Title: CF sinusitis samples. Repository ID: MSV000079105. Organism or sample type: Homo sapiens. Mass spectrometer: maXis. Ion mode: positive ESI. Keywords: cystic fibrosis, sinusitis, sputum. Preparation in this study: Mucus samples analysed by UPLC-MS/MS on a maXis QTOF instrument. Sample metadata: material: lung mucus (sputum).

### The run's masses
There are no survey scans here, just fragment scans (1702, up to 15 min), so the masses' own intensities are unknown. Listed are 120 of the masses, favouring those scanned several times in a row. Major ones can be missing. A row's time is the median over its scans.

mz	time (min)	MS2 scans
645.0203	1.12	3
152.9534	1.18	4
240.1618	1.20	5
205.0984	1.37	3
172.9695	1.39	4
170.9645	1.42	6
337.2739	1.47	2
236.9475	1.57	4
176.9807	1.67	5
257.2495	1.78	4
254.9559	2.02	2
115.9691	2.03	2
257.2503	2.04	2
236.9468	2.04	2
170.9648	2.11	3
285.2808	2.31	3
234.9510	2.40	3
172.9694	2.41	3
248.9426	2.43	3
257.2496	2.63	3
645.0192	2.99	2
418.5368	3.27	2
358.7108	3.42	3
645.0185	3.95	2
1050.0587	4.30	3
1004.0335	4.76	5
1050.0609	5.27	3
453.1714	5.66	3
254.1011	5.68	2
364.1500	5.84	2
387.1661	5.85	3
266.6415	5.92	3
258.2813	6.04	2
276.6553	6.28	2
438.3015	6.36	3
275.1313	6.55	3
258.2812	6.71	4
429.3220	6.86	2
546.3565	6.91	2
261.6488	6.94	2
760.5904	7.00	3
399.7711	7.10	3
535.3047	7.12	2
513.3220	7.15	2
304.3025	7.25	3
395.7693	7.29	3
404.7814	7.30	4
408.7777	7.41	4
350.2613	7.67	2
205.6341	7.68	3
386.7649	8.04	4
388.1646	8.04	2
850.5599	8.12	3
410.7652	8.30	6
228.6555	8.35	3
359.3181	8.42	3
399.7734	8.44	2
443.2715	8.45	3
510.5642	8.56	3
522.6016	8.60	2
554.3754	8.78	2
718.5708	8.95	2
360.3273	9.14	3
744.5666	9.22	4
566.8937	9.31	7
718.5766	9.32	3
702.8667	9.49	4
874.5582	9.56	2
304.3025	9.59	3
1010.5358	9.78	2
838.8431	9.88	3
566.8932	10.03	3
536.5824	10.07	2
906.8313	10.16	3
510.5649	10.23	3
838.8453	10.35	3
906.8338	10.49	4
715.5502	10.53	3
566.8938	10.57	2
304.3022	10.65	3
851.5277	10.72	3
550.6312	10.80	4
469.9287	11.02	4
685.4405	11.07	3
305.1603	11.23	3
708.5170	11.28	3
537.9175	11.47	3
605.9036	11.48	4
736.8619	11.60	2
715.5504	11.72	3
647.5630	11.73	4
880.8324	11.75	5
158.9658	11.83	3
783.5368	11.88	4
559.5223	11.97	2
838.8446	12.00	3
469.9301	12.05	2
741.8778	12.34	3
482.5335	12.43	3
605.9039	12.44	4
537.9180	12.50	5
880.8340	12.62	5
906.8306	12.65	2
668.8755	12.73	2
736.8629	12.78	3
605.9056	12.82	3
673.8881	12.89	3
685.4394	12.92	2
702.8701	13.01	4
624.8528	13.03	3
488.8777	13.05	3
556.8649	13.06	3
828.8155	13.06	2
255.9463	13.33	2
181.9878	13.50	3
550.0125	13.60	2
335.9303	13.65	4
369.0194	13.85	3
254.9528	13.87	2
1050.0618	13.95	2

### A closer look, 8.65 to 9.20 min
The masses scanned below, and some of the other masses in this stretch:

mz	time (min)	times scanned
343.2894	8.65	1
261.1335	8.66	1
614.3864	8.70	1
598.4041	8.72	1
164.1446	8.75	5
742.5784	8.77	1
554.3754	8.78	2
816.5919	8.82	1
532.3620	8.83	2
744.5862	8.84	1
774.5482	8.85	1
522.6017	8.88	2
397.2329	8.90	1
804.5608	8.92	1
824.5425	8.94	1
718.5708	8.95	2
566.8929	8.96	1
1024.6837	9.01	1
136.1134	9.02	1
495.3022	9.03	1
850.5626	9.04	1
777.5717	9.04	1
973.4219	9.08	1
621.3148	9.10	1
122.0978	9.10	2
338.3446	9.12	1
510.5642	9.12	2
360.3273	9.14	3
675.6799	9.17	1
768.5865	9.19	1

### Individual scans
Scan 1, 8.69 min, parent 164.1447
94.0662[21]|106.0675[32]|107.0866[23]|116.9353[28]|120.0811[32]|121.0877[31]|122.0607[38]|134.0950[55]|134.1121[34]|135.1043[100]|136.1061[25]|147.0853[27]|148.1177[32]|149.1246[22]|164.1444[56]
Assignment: C11H18N+; most likely C11H17N as [M+H]+. No structure assigned.

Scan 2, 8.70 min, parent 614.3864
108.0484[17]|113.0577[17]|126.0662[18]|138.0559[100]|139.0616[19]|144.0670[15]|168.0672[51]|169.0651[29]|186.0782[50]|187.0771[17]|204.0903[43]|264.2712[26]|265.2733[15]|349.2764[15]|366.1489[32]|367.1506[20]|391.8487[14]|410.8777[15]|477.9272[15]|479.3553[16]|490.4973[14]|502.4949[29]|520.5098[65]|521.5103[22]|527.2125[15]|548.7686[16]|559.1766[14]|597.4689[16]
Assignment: No confident match or formula.

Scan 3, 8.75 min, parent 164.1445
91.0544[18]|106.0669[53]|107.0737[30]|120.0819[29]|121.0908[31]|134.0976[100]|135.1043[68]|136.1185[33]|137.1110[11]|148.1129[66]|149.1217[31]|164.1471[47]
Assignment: C11H18N+; most likely C11H17N as [M+H]+. No structure assigned. Confidence 0.91.
Fragment ions:
- 148.1129 = C10H14N+ (loss of CH4)
- 135.1043 = C9H13N+•
- 134.0976 = C9H12N+ (loss of C2H6)
- 120.0819 = C8H10N+ (loss of C3H8)
- 107.0737 = C7H9N+•
- 91.0544 = C7H7+ (loss of C4H11N)

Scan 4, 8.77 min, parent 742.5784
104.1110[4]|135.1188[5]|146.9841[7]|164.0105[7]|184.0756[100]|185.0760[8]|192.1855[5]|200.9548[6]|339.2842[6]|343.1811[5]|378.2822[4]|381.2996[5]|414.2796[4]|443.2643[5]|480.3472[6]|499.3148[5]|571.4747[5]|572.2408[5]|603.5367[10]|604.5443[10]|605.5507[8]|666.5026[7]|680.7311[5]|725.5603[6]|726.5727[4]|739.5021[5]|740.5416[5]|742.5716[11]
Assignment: The ion is C42H81NO7P+.

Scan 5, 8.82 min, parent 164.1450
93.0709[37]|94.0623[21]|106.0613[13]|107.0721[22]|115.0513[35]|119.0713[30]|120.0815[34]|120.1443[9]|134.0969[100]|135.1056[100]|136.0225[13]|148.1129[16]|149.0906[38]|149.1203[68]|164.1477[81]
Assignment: Candidate ion formulas, none certain: C11H18N+, score 0.77. If right, neutral C11H17N, [M+H]+. If C11H18N+: fragment formulas: 148.1129 C10H14N+, 134.0969 C9H12N+, 120.0815 C8H10N+, 93.0709 C7H9+.

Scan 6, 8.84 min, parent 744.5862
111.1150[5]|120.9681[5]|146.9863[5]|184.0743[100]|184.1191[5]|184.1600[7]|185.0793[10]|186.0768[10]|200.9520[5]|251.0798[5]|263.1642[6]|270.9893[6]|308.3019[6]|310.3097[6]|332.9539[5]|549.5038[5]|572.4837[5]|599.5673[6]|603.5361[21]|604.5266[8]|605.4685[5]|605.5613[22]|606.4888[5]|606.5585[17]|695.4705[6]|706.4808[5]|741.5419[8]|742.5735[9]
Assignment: Tentatively the lipid PC O-34:3 (C42H80NO7P, [M+H]+). The selected precursor is its M+2 isotope peak. Confidence 0.69.

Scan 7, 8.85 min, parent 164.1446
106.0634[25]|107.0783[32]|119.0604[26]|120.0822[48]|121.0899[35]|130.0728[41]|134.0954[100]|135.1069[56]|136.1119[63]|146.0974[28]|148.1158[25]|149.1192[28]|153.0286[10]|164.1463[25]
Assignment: The ion is C11H18N+. This scan alone may not settle the call.

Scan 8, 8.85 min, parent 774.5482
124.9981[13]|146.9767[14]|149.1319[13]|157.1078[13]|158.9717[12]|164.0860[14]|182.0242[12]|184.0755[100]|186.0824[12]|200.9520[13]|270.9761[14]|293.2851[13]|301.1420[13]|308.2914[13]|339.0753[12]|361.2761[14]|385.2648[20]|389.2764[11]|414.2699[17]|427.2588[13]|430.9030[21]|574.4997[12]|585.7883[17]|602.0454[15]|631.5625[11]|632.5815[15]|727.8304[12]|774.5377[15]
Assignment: Ion formula probably C45H77NO7P+.

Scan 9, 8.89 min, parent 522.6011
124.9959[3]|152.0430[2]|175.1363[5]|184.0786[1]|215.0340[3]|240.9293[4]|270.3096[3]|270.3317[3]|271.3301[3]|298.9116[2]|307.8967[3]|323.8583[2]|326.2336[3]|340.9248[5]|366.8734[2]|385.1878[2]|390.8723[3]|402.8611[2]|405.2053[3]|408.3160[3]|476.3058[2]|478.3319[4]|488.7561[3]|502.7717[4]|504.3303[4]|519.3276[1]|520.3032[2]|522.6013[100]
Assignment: Ion formula probably C36H76N+.

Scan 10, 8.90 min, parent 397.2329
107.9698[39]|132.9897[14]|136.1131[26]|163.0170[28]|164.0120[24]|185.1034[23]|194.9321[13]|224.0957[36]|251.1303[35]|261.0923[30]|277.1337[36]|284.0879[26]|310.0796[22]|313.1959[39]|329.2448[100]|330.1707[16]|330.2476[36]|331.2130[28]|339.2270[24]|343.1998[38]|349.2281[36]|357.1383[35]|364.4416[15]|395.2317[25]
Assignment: Neutral losses: CH4S to 349.2281, 3 H2O to 343.1998.

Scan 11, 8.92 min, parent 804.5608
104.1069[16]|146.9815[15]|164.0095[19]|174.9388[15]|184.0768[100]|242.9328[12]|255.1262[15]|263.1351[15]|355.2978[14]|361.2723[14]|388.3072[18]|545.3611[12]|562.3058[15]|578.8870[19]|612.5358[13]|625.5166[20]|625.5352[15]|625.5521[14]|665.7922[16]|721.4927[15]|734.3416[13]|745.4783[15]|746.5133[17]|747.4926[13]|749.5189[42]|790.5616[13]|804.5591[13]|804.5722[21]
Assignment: C46H79NO8P+; most likely C46H78NO8P as [M+H]+. No structure assigned. Confidence 0.75. Likely class: Glycerophospholipids.
Fragment ions:
- 804.5591 = precursor
- 746.5133 = C43H73NO7P+ (loss of C3H6O)
- 562.3058 = C31H47O7P+•
- 545.3611 = C29H54O7P+
- 388.3072 = C21H42NO5+
- 255.1262 = C16H17NO2+•
- 184.0768 = C12H10NO+
- 104.1069 = C5H14NO+

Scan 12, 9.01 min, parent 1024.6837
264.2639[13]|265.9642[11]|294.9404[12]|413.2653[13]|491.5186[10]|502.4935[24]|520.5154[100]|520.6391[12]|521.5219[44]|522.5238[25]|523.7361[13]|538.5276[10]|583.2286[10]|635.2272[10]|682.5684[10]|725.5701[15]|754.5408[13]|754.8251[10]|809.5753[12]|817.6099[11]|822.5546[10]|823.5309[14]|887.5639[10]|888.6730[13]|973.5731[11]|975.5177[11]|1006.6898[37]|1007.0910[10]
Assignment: C52H98NO18+; most likely C52H97NO18 as [M+H]+. No structure assigned. Some main peaks are unassigned, so the spectrum may be mixed.

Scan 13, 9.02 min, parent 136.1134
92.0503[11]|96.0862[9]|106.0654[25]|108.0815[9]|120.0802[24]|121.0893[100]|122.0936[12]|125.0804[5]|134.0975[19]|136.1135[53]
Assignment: The ion is C9H14N+. Confidence 1.00. Likely class: Pyridines and derivatives.
Fragment ions:
- 136.1135 = precursor
- 121.0893 = C8H11N+•
- 108.0815 = C7H10N+ (loss of C2H4)
- 106.0654 = C7H8N+ (loss of C2H6)
- 92.0503 = C6H6N+ (loss of C3H8)

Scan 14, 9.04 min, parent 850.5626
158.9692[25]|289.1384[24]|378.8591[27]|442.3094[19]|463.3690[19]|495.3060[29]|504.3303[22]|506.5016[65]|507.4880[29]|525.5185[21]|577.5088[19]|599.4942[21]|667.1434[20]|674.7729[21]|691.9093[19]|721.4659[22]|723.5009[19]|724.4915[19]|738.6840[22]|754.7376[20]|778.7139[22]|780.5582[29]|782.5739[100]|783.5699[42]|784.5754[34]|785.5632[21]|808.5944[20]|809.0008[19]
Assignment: Ion formula probably C45H82NNaO10P+. This ion alone may not settle the call.

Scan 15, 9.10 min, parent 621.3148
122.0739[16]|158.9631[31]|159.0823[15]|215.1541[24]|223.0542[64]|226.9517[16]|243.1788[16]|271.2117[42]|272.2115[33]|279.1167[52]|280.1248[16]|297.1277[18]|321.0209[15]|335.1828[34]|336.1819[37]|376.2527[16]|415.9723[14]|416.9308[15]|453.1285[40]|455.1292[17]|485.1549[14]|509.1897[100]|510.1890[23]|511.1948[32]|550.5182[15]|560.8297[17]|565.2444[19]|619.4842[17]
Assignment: The ion is C33H51O7P2+. This scan alone may not settle the call.

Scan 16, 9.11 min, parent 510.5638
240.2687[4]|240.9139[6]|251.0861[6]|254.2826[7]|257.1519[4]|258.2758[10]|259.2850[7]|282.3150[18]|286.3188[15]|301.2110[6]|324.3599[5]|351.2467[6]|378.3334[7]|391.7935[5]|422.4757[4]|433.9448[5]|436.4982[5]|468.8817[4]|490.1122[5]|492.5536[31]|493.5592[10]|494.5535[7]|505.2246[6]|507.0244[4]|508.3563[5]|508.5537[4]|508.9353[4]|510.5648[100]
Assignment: Ion formula probably C34H72NO+.

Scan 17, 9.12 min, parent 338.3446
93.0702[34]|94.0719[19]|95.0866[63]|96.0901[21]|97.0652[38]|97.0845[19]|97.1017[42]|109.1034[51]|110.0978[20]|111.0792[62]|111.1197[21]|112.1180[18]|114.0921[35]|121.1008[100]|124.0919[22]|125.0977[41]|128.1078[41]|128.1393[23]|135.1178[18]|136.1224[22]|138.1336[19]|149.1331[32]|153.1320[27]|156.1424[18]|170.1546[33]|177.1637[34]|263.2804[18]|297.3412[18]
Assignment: The ion is C22H44NO+.

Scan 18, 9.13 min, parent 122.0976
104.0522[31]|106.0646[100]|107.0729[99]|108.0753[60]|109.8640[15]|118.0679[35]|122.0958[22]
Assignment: The ion is C8H12N+. This scan alone may not settle the call.

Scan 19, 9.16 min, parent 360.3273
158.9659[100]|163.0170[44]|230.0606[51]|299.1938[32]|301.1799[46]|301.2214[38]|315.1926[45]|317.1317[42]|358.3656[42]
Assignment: Ion formula probably C22H43NNaO+. This ion alone may not settle the call. Some main peaks are unassigned, so the spectrum may be mixed.

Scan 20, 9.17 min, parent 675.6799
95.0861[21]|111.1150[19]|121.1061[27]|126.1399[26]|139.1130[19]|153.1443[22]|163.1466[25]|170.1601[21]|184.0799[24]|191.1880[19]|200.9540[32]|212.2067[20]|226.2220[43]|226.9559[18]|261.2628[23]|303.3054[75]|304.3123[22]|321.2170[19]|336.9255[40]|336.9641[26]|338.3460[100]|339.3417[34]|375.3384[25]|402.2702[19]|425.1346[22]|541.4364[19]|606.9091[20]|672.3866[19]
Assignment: The ion is C44H87N2O2+. This scan alone may not settle the call. Some main peaks are unassigned, so the spectrum may be mixed.

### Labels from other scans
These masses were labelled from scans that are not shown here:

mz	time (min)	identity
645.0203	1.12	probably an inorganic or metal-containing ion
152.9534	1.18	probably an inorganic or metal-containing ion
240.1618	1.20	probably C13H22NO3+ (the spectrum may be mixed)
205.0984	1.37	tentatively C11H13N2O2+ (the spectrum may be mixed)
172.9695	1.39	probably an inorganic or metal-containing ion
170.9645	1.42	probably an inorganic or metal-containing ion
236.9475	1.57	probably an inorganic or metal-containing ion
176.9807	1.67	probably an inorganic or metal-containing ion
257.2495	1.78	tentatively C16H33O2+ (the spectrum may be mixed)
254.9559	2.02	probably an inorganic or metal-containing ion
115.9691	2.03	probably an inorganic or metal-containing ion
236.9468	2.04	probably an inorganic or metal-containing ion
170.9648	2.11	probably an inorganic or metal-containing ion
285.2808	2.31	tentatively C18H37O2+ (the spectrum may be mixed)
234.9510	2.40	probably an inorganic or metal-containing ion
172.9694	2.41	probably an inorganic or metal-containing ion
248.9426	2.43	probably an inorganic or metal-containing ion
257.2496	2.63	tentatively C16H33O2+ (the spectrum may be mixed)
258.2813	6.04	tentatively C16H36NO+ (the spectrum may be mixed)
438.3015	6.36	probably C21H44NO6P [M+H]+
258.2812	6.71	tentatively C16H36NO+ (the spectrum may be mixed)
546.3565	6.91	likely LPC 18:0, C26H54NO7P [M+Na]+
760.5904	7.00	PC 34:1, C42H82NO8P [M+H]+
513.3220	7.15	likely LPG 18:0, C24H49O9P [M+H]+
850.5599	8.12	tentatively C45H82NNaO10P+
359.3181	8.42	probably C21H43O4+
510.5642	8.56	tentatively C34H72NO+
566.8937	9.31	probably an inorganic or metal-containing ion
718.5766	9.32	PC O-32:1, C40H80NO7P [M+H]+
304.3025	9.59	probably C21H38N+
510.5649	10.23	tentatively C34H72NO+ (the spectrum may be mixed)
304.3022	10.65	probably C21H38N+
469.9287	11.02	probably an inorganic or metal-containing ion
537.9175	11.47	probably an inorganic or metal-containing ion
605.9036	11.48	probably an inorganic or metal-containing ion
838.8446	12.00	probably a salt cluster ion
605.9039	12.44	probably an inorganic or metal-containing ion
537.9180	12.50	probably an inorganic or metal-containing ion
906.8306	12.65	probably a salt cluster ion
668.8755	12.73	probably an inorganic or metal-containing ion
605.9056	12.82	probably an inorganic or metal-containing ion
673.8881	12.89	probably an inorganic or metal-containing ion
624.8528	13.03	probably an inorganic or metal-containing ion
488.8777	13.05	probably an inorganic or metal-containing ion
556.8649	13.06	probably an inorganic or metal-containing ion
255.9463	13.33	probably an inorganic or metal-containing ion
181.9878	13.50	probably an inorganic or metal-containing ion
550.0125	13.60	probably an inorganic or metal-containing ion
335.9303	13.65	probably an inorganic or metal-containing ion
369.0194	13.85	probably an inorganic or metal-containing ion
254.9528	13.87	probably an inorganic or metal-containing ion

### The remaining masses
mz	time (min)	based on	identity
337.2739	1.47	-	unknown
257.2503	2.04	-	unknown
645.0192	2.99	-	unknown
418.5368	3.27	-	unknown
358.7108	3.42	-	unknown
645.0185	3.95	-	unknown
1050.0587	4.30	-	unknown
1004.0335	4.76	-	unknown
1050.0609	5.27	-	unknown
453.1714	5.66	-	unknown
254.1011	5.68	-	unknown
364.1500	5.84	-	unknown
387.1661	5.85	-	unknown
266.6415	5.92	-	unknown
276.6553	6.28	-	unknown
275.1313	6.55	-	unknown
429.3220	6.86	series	likely an ethoxylated polymer, in a series with steps of C2H4O
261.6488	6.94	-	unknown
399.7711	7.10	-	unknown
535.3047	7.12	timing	probably [M+Na]+ of the molecule that gives 513.3220 (likely LPG 18:0)
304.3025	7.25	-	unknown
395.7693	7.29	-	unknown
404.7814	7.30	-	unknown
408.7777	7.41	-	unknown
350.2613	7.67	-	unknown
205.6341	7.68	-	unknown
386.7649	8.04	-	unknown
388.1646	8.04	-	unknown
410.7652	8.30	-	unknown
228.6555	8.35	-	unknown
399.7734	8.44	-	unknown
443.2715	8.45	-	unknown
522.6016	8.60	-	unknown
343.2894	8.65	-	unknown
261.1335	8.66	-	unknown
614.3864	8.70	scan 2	unknown
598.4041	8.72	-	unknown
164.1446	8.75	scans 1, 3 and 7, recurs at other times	probably C11H17N [M+H]+ (perhaps background, or a peak's tail)
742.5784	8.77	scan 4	probably C42H81NO7P+
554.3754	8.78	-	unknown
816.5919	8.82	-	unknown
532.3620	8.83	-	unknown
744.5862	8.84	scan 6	perhaps an isotope peak of C42H81NO7P+
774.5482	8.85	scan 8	tentatively C45H77NO7P+
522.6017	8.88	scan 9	tentatively C36H76N+
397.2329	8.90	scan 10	unknown
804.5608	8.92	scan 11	probably C46H78NO8P [M+H]+
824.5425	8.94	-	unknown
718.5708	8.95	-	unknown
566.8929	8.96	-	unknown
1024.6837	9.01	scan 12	probably C52H97NO18 [M+H]+ (the spectrum may be mixed)
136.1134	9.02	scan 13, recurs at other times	C9H14N+ (perhaps background, or a peak's tail)
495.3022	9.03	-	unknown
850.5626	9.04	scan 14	tentatively C45H82NNaO10P+
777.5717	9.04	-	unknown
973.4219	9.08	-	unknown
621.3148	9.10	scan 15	probably C33H51O7P2+
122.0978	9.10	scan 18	probably C8H12N+
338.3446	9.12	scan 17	probably C22H44NO+
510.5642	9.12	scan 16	tentatively C34H72NO+
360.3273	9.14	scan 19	tentatively C22H43NNaO+ (the spectrum may be mixed)
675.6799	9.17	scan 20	probably C44H87N2O2+ (the spectrum may be mixed)
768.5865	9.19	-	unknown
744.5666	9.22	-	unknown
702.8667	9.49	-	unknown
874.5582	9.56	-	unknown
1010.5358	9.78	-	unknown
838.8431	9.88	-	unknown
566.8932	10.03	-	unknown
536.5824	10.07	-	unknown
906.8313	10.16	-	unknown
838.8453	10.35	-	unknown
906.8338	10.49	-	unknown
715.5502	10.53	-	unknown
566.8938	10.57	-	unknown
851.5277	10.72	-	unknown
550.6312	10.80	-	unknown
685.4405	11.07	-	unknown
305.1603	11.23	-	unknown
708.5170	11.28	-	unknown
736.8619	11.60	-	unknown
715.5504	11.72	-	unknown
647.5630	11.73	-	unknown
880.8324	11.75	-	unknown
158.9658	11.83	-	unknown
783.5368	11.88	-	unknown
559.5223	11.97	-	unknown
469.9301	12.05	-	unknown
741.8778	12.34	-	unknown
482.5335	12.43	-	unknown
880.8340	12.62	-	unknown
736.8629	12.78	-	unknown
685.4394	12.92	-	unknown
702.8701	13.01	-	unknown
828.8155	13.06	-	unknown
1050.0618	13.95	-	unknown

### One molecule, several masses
- At 7.15 min, 2 masses probably come from one molecule, likely LPG 18:0 (C24H49O9P): 513.3220 [M+H]+ and 535.3047 [M+Na]+.